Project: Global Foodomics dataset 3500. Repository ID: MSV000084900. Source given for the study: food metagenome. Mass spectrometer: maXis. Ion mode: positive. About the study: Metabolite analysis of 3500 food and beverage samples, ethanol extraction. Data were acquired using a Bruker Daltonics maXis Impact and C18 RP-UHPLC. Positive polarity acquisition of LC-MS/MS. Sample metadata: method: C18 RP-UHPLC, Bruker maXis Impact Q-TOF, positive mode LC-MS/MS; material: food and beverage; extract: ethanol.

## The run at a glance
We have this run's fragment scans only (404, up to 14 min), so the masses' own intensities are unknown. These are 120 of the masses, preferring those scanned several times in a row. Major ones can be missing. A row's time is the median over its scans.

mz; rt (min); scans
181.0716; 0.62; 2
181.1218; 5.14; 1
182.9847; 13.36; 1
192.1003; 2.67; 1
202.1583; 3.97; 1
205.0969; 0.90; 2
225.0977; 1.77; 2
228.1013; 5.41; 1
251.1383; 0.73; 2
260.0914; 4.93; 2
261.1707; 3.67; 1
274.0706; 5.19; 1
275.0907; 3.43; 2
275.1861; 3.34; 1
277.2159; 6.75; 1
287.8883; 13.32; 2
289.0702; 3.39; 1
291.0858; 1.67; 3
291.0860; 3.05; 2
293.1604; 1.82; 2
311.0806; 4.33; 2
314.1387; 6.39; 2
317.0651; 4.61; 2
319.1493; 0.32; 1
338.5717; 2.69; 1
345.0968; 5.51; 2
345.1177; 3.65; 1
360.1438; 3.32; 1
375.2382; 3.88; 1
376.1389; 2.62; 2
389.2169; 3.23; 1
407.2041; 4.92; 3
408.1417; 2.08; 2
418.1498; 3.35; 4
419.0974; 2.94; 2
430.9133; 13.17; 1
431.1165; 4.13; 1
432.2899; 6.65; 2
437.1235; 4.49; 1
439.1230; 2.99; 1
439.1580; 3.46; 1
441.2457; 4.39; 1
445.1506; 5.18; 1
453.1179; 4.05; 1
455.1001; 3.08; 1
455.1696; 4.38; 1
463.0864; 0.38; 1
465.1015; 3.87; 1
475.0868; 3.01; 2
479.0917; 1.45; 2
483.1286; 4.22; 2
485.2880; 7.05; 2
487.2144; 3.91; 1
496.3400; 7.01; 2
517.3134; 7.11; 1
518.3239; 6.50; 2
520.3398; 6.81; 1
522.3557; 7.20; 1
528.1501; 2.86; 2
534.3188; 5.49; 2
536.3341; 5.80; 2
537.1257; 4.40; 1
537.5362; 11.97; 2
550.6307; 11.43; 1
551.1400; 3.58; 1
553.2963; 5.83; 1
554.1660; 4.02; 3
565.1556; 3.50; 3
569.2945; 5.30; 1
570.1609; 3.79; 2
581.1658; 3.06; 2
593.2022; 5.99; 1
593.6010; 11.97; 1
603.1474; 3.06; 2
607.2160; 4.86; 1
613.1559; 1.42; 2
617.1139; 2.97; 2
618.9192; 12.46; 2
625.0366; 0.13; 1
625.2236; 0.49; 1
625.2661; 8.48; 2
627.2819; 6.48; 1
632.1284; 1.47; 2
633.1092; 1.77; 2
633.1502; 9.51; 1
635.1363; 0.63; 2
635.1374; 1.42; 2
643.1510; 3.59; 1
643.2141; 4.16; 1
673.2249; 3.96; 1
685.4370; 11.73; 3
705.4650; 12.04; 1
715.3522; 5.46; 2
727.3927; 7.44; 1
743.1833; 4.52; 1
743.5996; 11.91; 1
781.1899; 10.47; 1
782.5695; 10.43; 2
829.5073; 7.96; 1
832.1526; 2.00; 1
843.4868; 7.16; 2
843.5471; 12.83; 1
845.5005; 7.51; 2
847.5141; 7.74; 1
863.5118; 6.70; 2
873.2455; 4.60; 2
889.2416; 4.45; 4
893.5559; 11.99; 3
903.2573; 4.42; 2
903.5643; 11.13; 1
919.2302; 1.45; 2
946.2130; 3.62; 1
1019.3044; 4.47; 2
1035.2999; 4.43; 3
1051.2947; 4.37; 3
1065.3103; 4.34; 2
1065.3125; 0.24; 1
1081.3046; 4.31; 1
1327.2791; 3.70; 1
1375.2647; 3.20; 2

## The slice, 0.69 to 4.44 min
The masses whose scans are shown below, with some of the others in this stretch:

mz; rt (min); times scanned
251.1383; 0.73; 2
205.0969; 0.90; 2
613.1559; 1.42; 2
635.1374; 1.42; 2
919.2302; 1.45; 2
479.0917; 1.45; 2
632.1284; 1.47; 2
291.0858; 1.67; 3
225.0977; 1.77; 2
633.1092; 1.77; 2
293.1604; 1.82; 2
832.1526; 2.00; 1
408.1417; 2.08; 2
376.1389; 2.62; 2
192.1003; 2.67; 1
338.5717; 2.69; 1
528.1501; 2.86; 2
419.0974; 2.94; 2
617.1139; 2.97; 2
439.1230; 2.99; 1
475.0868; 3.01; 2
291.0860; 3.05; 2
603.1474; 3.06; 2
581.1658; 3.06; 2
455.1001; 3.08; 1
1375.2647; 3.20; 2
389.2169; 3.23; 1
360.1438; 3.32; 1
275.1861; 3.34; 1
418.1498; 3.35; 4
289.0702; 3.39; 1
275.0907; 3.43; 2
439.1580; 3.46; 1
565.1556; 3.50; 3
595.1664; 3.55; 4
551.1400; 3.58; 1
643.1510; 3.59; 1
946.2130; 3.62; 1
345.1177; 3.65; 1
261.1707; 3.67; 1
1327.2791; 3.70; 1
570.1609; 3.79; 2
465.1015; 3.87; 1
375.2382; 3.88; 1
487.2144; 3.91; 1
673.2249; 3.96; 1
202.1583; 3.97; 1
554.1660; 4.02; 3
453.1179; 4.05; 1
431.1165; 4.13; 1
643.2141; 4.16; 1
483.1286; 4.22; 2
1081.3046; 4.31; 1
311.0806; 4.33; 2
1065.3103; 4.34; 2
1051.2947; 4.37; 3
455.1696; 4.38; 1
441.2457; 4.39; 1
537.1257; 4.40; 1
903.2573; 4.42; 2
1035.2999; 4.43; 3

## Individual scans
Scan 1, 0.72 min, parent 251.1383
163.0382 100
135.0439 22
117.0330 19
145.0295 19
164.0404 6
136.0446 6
Likely Caffeoyl putrescin, NCCCCNC(=O)C=Cc1ccc(O)c(O)c1 (C13H18N2O3, [M+H]+). Confidence 0.88. Class: Cinnamic acids and derivatives.
Annotated peaks: 117.0330 = C8H5O+; 135.0439 = C8H7O2+ from *C=Cc1ccc(O)c(O)c1; 163.0382 = C9H7O3+ caffeoyl acylium
Structure candidates for C13H18N2O3 [M+H]+, most likely first: 0.88 Caffeoyl putrescin, NCCCCNC(=O)C=Cc1ccc(O)c(O)c1; 0.12 other

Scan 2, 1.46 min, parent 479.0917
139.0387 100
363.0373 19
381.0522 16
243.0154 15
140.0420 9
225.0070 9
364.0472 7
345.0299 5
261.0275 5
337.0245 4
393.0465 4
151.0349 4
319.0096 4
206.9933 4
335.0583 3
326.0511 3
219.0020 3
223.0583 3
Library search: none. No formula scored well.

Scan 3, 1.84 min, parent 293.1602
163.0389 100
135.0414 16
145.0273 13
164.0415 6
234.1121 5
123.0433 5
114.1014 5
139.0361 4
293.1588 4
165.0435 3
[M+H]+ of C14H20N4O3; best candidate, uncertain: Caffeoylagmatine, NC(N)=NCCCCNC(=O)C=Cc1ccc(O)c(O)c1. Confidence 0.53. Class: Cinnamic acids and derivatives.
Annotated peaks: 114.1014 = C5H12N3+; 123.0433 = C7H7O2+; 135.0414 = C6H5N3O+•; 145.0273 = C9H5O2+; 163.0389 = C9H7O3+; 234.1121 = C13H16NO3+ (CH5N3 lost); 293.1588 = C14H21N4O3+ precursor
Structure candidates for C14H20N4O3 [M+H]+, most likely first: 0.53 Caffeoylagmatine, NC(N)=NCCCCNC(=O)C=Cc1ccc(O)c(O)c1; 0.04 NCCCCN=C(N)NC(=O)C=Cc1ccc(O)c(O)c1; 0.43 other

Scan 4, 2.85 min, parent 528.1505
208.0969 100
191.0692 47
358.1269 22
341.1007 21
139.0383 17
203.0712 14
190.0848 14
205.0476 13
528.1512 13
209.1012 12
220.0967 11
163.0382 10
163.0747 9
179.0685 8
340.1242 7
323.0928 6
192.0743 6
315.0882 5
Likely formula C26H25NO11 ([M+H]+, ion C26H26NO11+). Confidence 0.98.
Annotated peaks: 139.0383 = C7H7O3+; 163.0382 = C9H7O3+; 163.0747 = C10H11O2+; 179.0685 = C10H11O3+; 190.0848 = C11H12NO2+; 191.0692 = C11H11O3+; 203.0712 = C12H11O3+; 205.0476 = C11H9O4+; 208.0969 = C11H14NO3+; 220.0967 = C12H14NO3+; 323.0928 = C19H15O5+; 341.1007 = C19H17O6+; 358.1269 = C19H20NO6+; 528.1512 = C26H26NO11+ precursor
Structure candidates for C26H25NO11 [M+H]+, most likely first: 0.16 O=C(OC1Cc2c(O)cc(O)c(C3CCCN3)c2OC1c1cc(O)c(O)c(O)c1)c1cc(O)c(O)c(O)c1 (in silico); 0.04 O=C(OC1Cc2c(cc(O)c(C3CCCN3)c2O)OC1c1cc(O)c(O)c(O)c1)c1cc(O)c(O)c(O)c1 (in silico); 0.80 other

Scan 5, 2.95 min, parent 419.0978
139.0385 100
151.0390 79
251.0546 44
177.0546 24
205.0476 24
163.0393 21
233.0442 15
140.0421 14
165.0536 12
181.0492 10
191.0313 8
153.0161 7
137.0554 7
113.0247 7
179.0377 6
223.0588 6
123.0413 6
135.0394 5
Composition C20H19O10+; not identified further. Confidence 0.93. Class: Flavonoids.
Annotated peaks: 139.0385 = C7H7O3+; 151.0390 = C8H7O3+; 163.0393 = C9H7O3+; 165.0536 = C9H9O3+; 177.0546 = C10H9O3+; 181.0492 = C9H9O4+; 205.0476 = C11H9O4+; 223.0588 = C11H11O5+; 233.0442 = C12H9O5+; 251.0546 = C12H11O6+

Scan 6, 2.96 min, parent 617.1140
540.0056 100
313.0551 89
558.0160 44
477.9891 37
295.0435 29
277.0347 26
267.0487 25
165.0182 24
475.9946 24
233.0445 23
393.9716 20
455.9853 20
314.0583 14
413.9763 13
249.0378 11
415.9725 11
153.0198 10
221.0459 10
Likely formula C28H24O16 ([M+H]+, ion C28H25O16+). Much of the strong signal is not assigned to this ion.

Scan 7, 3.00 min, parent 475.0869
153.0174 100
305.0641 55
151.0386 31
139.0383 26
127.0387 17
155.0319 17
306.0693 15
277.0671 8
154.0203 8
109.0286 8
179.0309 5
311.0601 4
Likely formula C22H18O12 ([M+H]+, ion C22H19O12+). Confidence 0.98.
Annotated peaks: 109.0286 = C6H5O2+; 127.0387 = C6H7O3+; 139.0383 = C7H7O3+; 151.0386 = C8H7O3+; 153.0174 = C7H5O4+; 305.0641 = C15H13O7+
Structure candidates for C22H18O12 [M+H]+, most likely first: 0.11 O=C(OC1C(O)c2c(O)cc(O)cc2OC1c1cc(O)c(O)c(O)c1)c1cc(O)c(O)c(O)c1 (in silico); 0.07 O=C(OC1c2c(O)cc(O)cc2OC(c2cc(O)c(O)c(O)c2)C1O)c1cc(O)c(O)c(O)c1 (in silico); 0.03 O=C(OC1(O)Cc2c(O)cc(O)cc2OC1c1cc(O)c(O)c(O)c1)c1cc(O)c(O)c(O)c1; 0.79 other

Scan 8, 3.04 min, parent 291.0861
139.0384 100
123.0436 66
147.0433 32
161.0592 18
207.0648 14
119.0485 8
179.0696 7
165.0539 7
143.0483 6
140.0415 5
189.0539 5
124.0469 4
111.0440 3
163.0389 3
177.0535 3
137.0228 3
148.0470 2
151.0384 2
C15H14O6, seen as [M+H]+. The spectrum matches epicatechin, c12cc(O)cc(O)c1CC(O)C(c1ccc(O)c(O)c1)O2 (MSI level 2). The spectrum does not separate it from 3`,4,4`,5,7-Pentahydroxyflavan (Oc1cc(O)c2c(c1)OC(c1ccc(O)c(O)c1)CC2O). Compound class: Phenylpropanoids and polyketides > Flavonoids.
Annotated peaks: 111.0440 = C6H7O2+; 119.0485 = C8H7O+; 123.0436 = C7H7O2+; 137.0228 = C7H5O3+; 139.0384 = C7H7O3+; 143.0483 = C10H7O+; 147.0433 = C9H7O2+; 151.0384 = C8H7O3+; 161.0592 = C10H9O2+; 163.0389 = C9H7O3+; 165.0539 = C9H9O3+; 177.0535 = C10H9O3+; 179.0696 = C10H11O3+; 189.0539 = C11H9O3+; 207.0648 = C11H11O4+ (C4H4O2 lost)

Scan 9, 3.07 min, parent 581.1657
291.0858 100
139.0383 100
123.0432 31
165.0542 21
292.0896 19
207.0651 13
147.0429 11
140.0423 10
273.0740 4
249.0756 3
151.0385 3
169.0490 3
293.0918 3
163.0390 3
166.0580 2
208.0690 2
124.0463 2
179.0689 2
Elutes with scan 8, and the two masses fit one molecule, C15H14O6, as [M+H]+ there and [2M+H]+ here. So this ion is probably C30H29O12+.
Annotated peaks: 123.0432 = C7H7O2+; 139.0383 = C7H7O3+; 147.0429 = C9H7O2+; 165.0542 = C9H9O3+; 207.0651 = C11H11O4+; 273.0740 = C15H13O5+; 291.0858 = C15H15O6+

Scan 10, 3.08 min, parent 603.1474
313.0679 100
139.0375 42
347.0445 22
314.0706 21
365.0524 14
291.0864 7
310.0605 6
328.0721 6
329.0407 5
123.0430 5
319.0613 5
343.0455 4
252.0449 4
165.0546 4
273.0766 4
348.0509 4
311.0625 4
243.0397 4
Appears at about the same time as scan 8, and the two masses fit one molecule, C15H14O6, as [M+H]+ there and [2M+Na]+ here. The ion is then C30H28NaO12+.
Annotated peaks: 123.0430 = C7H7O2+; 139.0375 = C7H7O3+; 165.0546 = C9H9O3+; 273.0766 = C15H13O5+; 291.0864 = C15H15O6+; 329.0407 = C18H10NaO5+; 343.0455 = C17H11O8+

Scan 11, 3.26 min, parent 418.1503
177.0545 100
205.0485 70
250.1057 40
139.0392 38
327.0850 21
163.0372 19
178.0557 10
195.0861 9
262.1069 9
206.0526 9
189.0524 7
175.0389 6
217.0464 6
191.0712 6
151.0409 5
C21H23NO8, [M+H]+: N-ethyl-2-pyrrolidinone substituted flavan-3-ols (three hydroxy groups on B-ring) or an isomer (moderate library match). CCN1C(=O)CCC1c1c(O)cc(O)c2c1OC(c1cc(O)c(O)c(O)c1)C(O)C2.
Annotated peaks: 139.0392 = C7H7O3+; 163.0372 = C9H7O3+; 175.0389 = C10H7O3+; 177.0545 = C10H9O3+; 205.0485 = C11H9O4+; 250.1057 = C13H16NO4+

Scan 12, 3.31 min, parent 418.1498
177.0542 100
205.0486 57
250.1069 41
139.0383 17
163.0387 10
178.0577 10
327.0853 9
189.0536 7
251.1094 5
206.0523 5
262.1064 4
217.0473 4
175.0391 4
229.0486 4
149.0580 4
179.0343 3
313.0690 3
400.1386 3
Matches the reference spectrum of N-ethyl-2-pyrrolidinone substituted flavan-3-ols (three hydroxy groups on B-ring). Formula C21H23NO8, ion [M+H]+, structure CCN1C(=O)CCC1c1c(O)cc(O)c2c1OC(c1cc(O)c(O)c(O)c1)C(O)C2.
Annotated peaks: 139.0383 = C7H7O3+; 163.0387 = C9H7O3+; 175.0391 = C10H7O3+; 177.0542 = C10H9O3+; 189.0536 = C11H9O3+; 205.0486 = C11H9O4+; 217.0473 = C12H9O4+; 250.1069 = C13H16NO4+

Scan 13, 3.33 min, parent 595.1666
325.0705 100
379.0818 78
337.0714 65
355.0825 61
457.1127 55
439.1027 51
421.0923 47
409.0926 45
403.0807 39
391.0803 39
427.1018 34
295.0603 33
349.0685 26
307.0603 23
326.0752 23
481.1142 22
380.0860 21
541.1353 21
C27H30O15, seen as [M+H]+. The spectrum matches Vicenin 2, O=c1cc(-c2ccc(O)cc2)oc2c(C3OC(CO)C(O)C(O)C3O)c(O)c(C3OC(CO)C(O)C(O)C3O)c(O)c12 (MSI level 2). Could also be 5,7-dihydroxy-3-(4-hydroxyphenyl)-6,8-bis[3,4,5-trihydroxy-6-(hydroxymethyl)oxan-2-yl]chromen-4-one (O=c1c(-c2ccc(O)cc2)coc2c(C3OC(CO)C(O)C(O)C3O)c(O)c(C3OC(CO)C(O)C(O)C3O)c(O)c12).
Annotated peaks: 295.0603 = C17H11O5+; 307.0603 = C18H11O5+; 325.0705 = C18H13O6+; 337.0714 = C19H13O6+; 355.0825 = C19H15O7+; 427.1018 = C22H19O9+; 457.1127 = C23H21O10+; 541.1353 = C27H25O12+ (3 H2O lost)

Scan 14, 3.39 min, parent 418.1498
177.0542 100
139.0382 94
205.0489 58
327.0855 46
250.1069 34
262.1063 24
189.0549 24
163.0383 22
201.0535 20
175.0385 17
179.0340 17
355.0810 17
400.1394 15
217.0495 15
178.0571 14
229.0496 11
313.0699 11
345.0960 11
Formula C21H23NO8, ion [M+H]+. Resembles N-ethyl-2-pyrrolidinone substituted flavan-3-ols (three hydroxy groups on B-ring) (CCN1C(=O)CCC1c1c(O)cc(O)c2c1OC(c1cc(O)c(O)c(O)c1)C(O)C2) but not peak for peak; possibly an isomer. Class: Phenylpropanoids and polyketides > Flavonoids.
Annotated peaks: 139.0382 = C7H7O3+; 163.0383 = C9H7O3+; 175.0385 = C10H7O3+; 177.0542 = C10H9O3+; 189.0549 = C11H9O3+; 201.0535 = C12H9O3+; 205.0489 = C11H9O4+; 217.0495 = C12H9O4+; 250.1069 = C13H16NO4+

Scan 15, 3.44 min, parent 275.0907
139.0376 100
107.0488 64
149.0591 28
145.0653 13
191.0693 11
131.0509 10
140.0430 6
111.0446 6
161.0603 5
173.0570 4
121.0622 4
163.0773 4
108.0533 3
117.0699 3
Afzelechin, C15H14O5, [M+H]+, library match (level 2). SMILES Oc1ccc(C2Oc3cc(O)cc(O)c3CC2O)cc1. Class: Phenylpropanoids and polyketides / Flavonoids.
Annotated peaks: 107.0488 = C7H7O+ hydroxybenzyl; 111.0446 = C6H7O2+; 117.0699 = C9H9+; 139.0376 = C7H7O3+; 145.0653 = C10H9O+; 149.0591 = C9H9O2+; 161.0603 = C10H9O2+; 191.0693 = C11H11O3+ (C4H4O2 lost)

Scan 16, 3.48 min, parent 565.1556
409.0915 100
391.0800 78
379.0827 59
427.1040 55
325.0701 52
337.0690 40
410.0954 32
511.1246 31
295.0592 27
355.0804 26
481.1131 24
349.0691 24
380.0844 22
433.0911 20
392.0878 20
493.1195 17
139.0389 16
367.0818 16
Composition C26H29O14+; not identified further.

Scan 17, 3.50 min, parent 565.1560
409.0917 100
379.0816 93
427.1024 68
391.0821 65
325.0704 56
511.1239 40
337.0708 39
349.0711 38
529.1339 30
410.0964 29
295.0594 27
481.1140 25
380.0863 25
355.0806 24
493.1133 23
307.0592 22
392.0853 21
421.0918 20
Composition C26H29O14+; not identified further. Confidence 1.00. Class: Flavonoids.
Annotated peaks: 295.0594 = C17H11O5+; 307.0592 = C18H11O5+; 325.0704 = C18H13O6+; 337.0708 = C19H13O6+; 355.0806 = C19H15O7+; 421.0918 = C23H17O8+; 427.1024 = C22H19O9+; 481.1140 = C25H21O10+; 493.1133 = C26H21O10+; 511.1239 = C26H23O11+ (3 H2O lost); 529.1339 = C26H25O12+ (2 H2O lost)

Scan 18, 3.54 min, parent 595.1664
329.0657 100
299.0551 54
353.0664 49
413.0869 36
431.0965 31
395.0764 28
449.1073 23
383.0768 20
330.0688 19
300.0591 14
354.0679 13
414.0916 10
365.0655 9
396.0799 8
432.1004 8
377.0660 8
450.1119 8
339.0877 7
Composition C27H31O15+; not identified further. Confidence 1.00. Class: Flavonoids.
Annotated peaks: 299.0551 = C16H11O6+; 329.0657 = C17H13O7+; 339.0877 = C19H15O6+; 353.0664 = C19H13O7+; 383.0768 = C20H15O8+; 413.0869 = C21H17O9+; 431.0965 = C21H19O10+; 449.1073 = C21H21O11+

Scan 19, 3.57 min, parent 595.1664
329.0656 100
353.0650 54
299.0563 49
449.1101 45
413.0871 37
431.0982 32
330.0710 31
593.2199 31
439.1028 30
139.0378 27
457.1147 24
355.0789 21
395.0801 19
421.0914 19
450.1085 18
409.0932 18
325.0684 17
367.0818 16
Composition C27H31O15+; not identified further. Confidence 1.00.
Annotated peaks: 139.0378 = C7H7O3+; 299.0563 = C16H11O6+; 325.0684 = C18H13O6+; 329.0656 = C17H13O7+; 353.0650 = C19H13O7+; 355.0789 = C19H15O7+; 367.0818 = C20H15O7+; 395.0801 = C14H19O13+; 413.0871 = C21H17O9+; 431.0982 = C21H19O10+

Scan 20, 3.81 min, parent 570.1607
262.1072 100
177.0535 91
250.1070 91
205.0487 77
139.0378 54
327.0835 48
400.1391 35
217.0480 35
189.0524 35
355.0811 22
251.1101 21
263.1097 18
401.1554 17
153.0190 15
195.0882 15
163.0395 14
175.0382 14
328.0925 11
Neutral formula C28H27NO12 ([M+H]+); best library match Purines V-VIII gallate, SMILES CCN1C(=O)CCC1c1c(O)cc(O)c2c1OC(c1cc(O)c(O)c(O)c1)C(OC(=O)c1cc(O)c(O)c(O)c1)C2.
Annotated peaks: 139.0378 = C7H7O3+; 153.0190 = C7H5O4+ from *C(=O)c1cc(O)c(O)c(O)c1; 163.0395 = C9H7O3+; 175.0382 = C10H7O3+; 177.0535 = C10H9O3+; 205.0487 = C11H9O4+; 217.0480 = C12H9O4+; 250.1070 = C13H16NO4+; 262.1072 = C14H16NO4+; 327.0835 = C18H15O6+; 355.0811 = C19H15O7+; 400.1391 = C21H22NO7+

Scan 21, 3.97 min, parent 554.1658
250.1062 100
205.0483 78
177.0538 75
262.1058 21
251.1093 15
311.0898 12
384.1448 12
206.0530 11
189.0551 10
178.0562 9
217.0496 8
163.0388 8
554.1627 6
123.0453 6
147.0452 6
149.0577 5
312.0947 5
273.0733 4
[M+H]+ of C28H27NO11. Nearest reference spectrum Purines I-IV gallate, CCN1C(=O)CCC1c1c(O)cc(O)c2c1OC(c1ccc(O)c(O)c1)C(OC(=O)c1cc(O)c(O)c(O)c1)C2; the fit is partial, so an isomer is as likely.
Annotated peaks: 177.0538 = C10H9O3+; 189.0551 = C11H9O3+; 205.0483 = C11H9O4+; 250.1062 = C13H16NO4+; 262.1058 = C14H16NO4+; 384.1448 = C21H22NO6+; 554.1627 = C28H28NO11+ precursor

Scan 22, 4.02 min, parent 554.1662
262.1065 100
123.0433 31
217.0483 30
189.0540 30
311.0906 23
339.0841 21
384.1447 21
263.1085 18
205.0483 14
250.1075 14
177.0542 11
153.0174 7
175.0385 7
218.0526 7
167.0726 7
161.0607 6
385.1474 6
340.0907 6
[M+H]+ of C28H27NO11; best candidate, uncertain: Purines I-IV gallate, CCN1C(=O)CCC1c1c(O)cc(O)c2c1OC(c1ccc(O)c(O)c1)C(OC(=O)c1cc(O)c(O)c(O)c1)C2. Confidence 0.68. Class: Flavonoids.
Annotated peaks: 123.0433 = C7H7O2+; 153.0174 = C7H5O4+; 175.0385 = C10H7O3+; 177.0542 = C10H9O3+; 189.0540 = C11H9O3+; 205.0483 = C11H9O4+; 217.0483 = C12H9O4+; 250.1075 = C13H16NO4+; 262.1065 = C14H16NO4+; 311.0906 = C18H15O5+; 339.0841 = C19H15O6+; 384.1447 = C21H22NO6+
Structure candidates for C28H27NO11 [M+H]+, most likely first: 0.68 Purines I-IV gallate, CCN1C(=O)CCC1c1c(O)cc(O)c2c1OC(c1ccc(O)c(O)c1)C(OC(=O)c1cc(O)c(O)c(O)c1)C2; 0.32 other

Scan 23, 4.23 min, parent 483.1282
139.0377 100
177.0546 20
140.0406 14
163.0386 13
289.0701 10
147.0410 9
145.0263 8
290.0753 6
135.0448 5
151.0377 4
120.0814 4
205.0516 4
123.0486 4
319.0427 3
[M+H]+ of C25H22O10; a weak lead is Epigallocatechin-3-O-ferulate, COc1cc(C=CC(=O)OC2Cc3c(O)cc(O)cc3OC2c2cc(O)c(O)c(O)c2)ccc1O or something close to it. Confidence 0.52.
Annotated peaks: 135.0448 = C8H7O2+; 139.0377 = C7H7O3+; 151.0377 = C8H7O3+; 163.0386 = C9H7O3+; 177.0546 = C10H9O3+; 289.0701 = C15H13O6+
Structure candidates for C25H22O10 [M+H]+, most likely first: 0.36 Epigallocatechin-3-O-ferulate, COc1cc(C=CC(=O)OC2Cc3c(O)cc(O)cc3OC2c2cc(O)c(O)c(O)c2)ccc1O; 0.64 other

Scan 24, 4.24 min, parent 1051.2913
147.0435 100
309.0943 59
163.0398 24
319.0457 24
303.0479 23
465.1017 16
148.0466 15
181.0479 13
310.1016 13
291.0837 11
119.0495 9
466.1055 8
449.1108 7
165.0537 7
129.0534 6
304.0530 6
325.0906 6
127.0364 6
Likely formula C47H54O27 ([M+H]+, ion C47H55O27+). Confidence 0.91. Class: Flavonoids.
Annotated peaks: 119.0495 = C8H7O+; 129.0534 = C6H9O3+; 147.0435 = C9H7O2+; 165.0537 = C9H9O3+; 181.0479 = C9H9O4+; 291.0837 = C15H15O6+; 303.0479 = C15H11O7+; 309.0943 = C15H17O7+; 310.1016 = C15H18O7+•; 319.0457 = C15H11O8+; 325.0906 = C15H17O8+; 449.1108 = C14H25O16+; 465.1017 = C21H21O12+
Structure candidates for C47H54O27 [M+H]+, most likely first: 0.11 Camelliquercetiside A, CC1OC(OCC2OC(Oc3c(-c4ccc(O)c(O)c4)oc4cc(O)cc(O)c4c3=O)C(OC(=O)C=Cc3ccc(O)cc3)C(OC3OCC(O)C(O)C3O)C2O)C(O)C(OC2OC(CO)C(O)C(O)C2O)C1O; 0.89 other

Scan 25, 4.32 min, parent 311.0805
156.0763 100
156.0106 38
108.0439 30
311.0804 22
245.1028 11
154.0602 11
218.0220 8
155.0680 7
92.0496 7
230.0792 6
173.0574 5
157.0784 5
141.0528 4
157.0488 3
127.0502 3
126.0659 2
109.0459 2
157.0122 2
Likely Sulfadimethoxine, COc1cc(NS(=O)(=O)c2ccc(N)cc2)nc(OC)n1 (C12H14N4O4S, [M+H]+). Confidence 0.79.
Annotated peaks: 92.0496 = C6H6N+ from *c1ccc(N)cc1; 108.0439 = C6H6NO+; 154.0602 = C6H8N3O2+ from *Nc1cc(OC)nc(OC)n1; 156.0106 = C6H6NO2S+ from *S(=O)(=O)c1ccc(N)cc1; 156.0763 = C6H10N3O2+ from *Nc1cc(OC)nc(OC)n1; 218.0220 = C6H8N3O4S+ from *S(=O)(=O)Nc1cc(OC)nc(OC)n1; 245.1028 = C12H13N4O2+ (H2O2S lost); 311.0804 = C12H15N4O4S+ precursor
Structure candidates for C12H14N4O4S [M+H]+, most likely first: 0.79 Sulfadimethoxine, COc1cc(NS(=O)(=O)c2ccc(N)cc2)nc(OC)n1; 0.09 sulphamoprine, COc1cc(OC)nc(NS(=O)(=O)c2ccc(N)cc2)n1; 0.05 Sulfadoxine, COc1ncnc(NS(=O)(=O)c2ccc(N)cc2)c1OC; 0.07 other

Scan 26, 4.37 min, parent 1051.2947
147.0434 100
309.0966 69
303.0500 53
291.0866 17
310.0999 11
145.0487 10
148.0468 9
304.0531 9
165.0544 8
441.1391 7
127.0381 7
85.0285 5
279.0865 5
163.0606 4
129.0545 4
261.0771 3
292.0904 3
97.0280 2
Likely formula C47H54O27 ([M+H]+, ion C47H55O27+). Confidence 0.97.
Annotated peaks: 85.0285 = C4H5O2+; 127.0381 = C6H7O3+; 145.0487 = C6H9O4+; 147.0434 = C9H7O2+; 165.0544 = C9H9O3+; 279.0865 = C14H15O6+; 291.0866 = C15H15O6+; 303.0500 = C15H11O7+; 309.0966 = C15H17O7+; 441.1391 = C20H25O11+
Structure candidates for C47H54O27 [M+H]+, most likely first: 0.11 Camelliquercetiside A, CC1OC(OCC2OC(Oc3c(-c4ccc(O)c(O)c4)oc4cc(O)cc(O)c4c3=O)C(OC(=O)C=Cc3ccc(O)cc3)C(OC3OCC(O)C(O)C3O)C2O)C(O)C(OC2OC(CO)C(O)C(O)C2O)C1O; 0.89 other

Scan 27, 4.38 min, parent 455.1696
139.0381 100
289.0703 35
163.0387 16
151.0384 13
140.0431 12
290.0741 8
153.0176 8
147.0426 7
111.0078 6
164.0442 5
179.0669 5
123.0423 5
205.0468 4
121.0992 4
Ion formula probably C25H27O8+. Confidence 0.76.
Annotated peaks: 111.0078 = C5H3O3+; 139.0381 = C7H7O3+; 147.0426 = C9H7O2+; 151.0384 = C8H7O3+; 153.0176 = C7H5O4+; 163.0387 = C9H7O3+; 289.0703 = C15H13O6+

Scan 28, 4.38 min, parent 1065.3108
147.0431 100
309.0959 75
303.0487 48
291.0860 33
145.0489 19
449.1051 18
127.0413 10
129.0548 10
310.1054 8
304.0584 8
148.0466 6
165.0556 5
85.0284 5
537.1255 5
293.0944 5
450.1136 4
[M+H]+ of C48H56O27; a weak lead is CC1OC(Oc2cc(O)c3c(=O)c(OC4OC(COC5OC(C)C(OC(=O)C=Cc6ccc(O)cc6)C(OC6OC(CO)C(O)C(O)C6O)C5O)C(O)C(O)C4O)c(-c4ccc(O)c(O)c4)oc3c2)C(O)C(O)C1O or something close to it. Confidence 0.53. Class: Flavonoids.
Annotated peaks: 85.0284 = C4H5O2+; 129.0548 = C6H9O3+; 145.0489 = C6H9O4+; 147.0431 = C9H7O2+; 291.0860 = C15H15O6+; 293.0944 = C22H13O+; 303.0487 = C15H11O7+; 309.0959 = C15H17O7+; 449.1051 = C21H21O11+

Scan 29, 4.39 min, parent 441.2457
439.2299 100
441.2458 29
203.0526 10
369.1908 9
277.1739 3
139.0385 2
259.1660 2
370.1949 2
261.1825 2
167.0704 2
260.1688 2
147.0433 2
Likely formula C21H38O8 ([M+Na]+, ion C21H38NaO8+).

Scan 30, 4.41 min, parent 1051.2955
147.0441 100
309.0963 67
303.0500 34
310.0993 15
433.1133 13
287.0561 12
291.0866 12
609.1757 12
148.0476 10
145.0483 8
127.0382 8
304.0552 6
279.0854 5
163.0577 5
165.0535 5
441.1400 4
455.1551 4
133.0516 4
Likely formula C47H54O27 ([M+H]+, ion C47H55O27+). Confidence 0.95. Class: Flavonoids.
Annotated peaks: 127.0382 = C6H7O3+; 145.0483 = C6H9O4+; 147.0441 = C9H7O2+; 165.0535 = C9H9O3+; 279.0854 = C14H15O6+; 287.0561 = C15H11O6+; 291.0866 = C15H15O6+; 303.0500 = C15H11O7+; 309.0963 = C15H17O7+; 433.1133 = C21H21O10+; 441.1400 = C20H25O11+
Structure candidates for C47H54O27 [M+H]+, most likely first: 0.11 Camelliquercetiside A, CC1OC(OCC2OC(Oc3c(-c4ccc(O)c(O)c4)oc4cc(O)cc(O)c4c3=O)C(OC(=O)C=Cc3ccc(O)cc3)C(OC3OCC(O)C(O)C3O)C2O)C(O)C(OC2OC(CO)C(O)C(O)C2O)C1O; 0.89 other

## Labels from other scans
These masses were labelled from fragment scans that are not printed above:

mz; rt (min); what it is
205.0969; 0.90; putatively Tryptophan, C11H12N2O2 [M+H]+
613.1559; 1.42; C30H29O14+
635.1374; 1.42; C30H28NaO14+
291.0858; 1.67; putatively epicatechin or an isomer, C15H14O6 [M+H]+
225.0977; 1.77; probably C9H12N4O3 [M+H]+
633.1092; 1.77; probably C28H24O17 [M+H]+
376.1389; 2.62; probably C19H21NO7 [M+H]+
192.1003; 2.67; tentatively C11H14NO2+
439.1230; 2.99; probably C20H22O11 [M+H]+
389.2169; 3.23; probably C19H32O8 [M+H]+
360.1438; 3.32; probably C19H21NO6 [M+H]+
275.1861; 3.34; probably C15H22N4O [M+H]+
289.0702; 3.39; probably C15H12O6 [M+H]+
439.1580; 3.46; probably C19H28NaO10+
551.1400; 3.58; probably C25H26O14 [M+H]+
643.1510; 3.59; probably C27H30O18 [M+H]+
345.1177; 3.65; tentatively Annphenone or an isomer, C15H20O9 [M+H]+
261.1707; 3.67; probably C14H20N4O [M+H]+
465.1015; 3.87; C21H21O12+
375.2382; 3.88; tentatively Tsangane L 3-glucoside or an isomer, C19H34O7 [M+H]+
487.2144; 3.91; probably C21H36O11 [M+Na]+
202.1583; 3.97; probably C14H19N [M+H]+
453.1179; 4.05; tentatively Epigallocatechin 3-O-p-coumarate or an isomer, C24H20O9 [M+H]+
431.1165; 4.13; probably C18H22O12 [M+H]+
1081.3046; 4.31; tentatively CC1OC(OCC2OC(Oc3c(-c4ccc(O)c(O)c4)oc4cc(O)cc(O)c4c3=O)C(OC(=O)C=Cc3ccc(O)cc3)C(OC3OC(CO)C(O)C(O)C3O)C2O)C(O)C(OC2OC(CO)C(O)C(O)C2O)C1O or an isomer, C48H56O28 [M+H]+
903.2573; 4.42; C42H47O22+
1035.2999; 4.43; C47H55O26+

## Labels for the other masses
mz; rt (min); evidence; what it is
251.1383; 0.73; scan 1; likely Caffeoyl putrescin, C13H18N2O3 [M+H]+
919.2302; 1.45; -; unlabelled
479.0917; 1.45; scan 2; unlabelled
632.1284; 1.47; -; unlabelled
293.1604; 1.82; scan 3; tentatively Caffeoylagmatine, C14H20N4O3 [M+H]+
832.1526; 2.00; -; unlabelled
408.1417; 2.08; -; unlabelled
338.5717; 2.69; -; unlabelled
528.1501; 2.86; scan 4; probably C26H25NO11 [M+H]+
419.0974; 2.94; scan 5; C20H19O10+
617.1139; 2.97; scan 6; probably C28H24O16 [M+H]+ (the spectrum may be mixed)
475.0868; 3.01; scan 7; probably C22H18O12 [M+H]+
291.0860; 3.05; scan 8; putatively epicatechin or an isomer, C15H14O6 [M+H]+
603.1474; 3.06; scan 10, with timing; probably [2M+Na]+ of the molecule that gives 291.0860 (putatively epicatechin or an isomer)
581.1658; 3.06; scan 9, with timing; probably [2M+H]+ of the molecule that gives 291.0860 (putatively epicatechin or an isomer)
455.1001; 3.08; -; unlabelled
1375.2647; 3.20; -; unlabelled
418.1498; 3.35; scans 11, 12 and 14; putatively N-ethyl-2-pyrrolidinone substituted flavan-3-ols (three hydroxy groups on B-ring), C21H23NO8 [M+H]+
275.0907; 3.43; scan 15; putatively Afzelechin, C15H14O5 [M+H]+
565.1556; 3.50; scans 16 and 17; probably C26H29O14+
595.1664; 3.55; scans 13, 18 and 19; putatively Vicenin 2 or an isomer, C27H30O15 [M+H]+
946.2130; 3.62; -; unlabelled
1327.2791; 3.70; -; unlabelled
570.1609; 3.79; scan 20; putatively Purines V-VIII gallate, C28H27NO12 [M+H]+
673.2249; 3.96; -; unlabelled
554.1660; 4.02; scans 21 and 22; tentatively Purines I-IV gallate or an isomer, C28H27NO11 [M+H]+
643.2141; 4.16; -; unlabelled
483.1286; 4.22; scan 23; tentatively Epigallocatechin-3-O-ferulate or an isomer, C25H22O10 [M+H]+
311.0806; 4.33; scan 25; likely Sulfadimethoxine, C12H14N4O4S [M+H]+, often an added standard
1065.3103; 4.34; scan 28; tentatively CC1OC(Oc2cc(O)c3c(=O)c(OC4OC(COC5OC(C)C(OC(=O)C=Cc6ccc(O)cc6)C(OC6OC(CO)C(O)C(O)C6O)C5O)C(O)C(O)C4O)c(-c4ccc(O)c(O)c4)oc3c2)C(O)C(O)C1O or an isomer, C48H56O27 [M+H]+
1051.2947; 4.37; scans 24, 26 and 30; probably C47H54O27 [M+H]+
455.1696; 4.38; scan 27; tentatively C25H27O8+
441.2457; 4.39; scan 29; probably C21H38O8 [M+Na]+
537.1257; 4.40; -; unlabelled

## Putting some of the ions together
- At 3.05 min, 3 masses probably come from one molecule, putatively epicatechin or an isomer (C15H14O6): 291.0860 [M+H]+, 581.1658 [2M+H]+ and 603.1474 [2M+Na]+.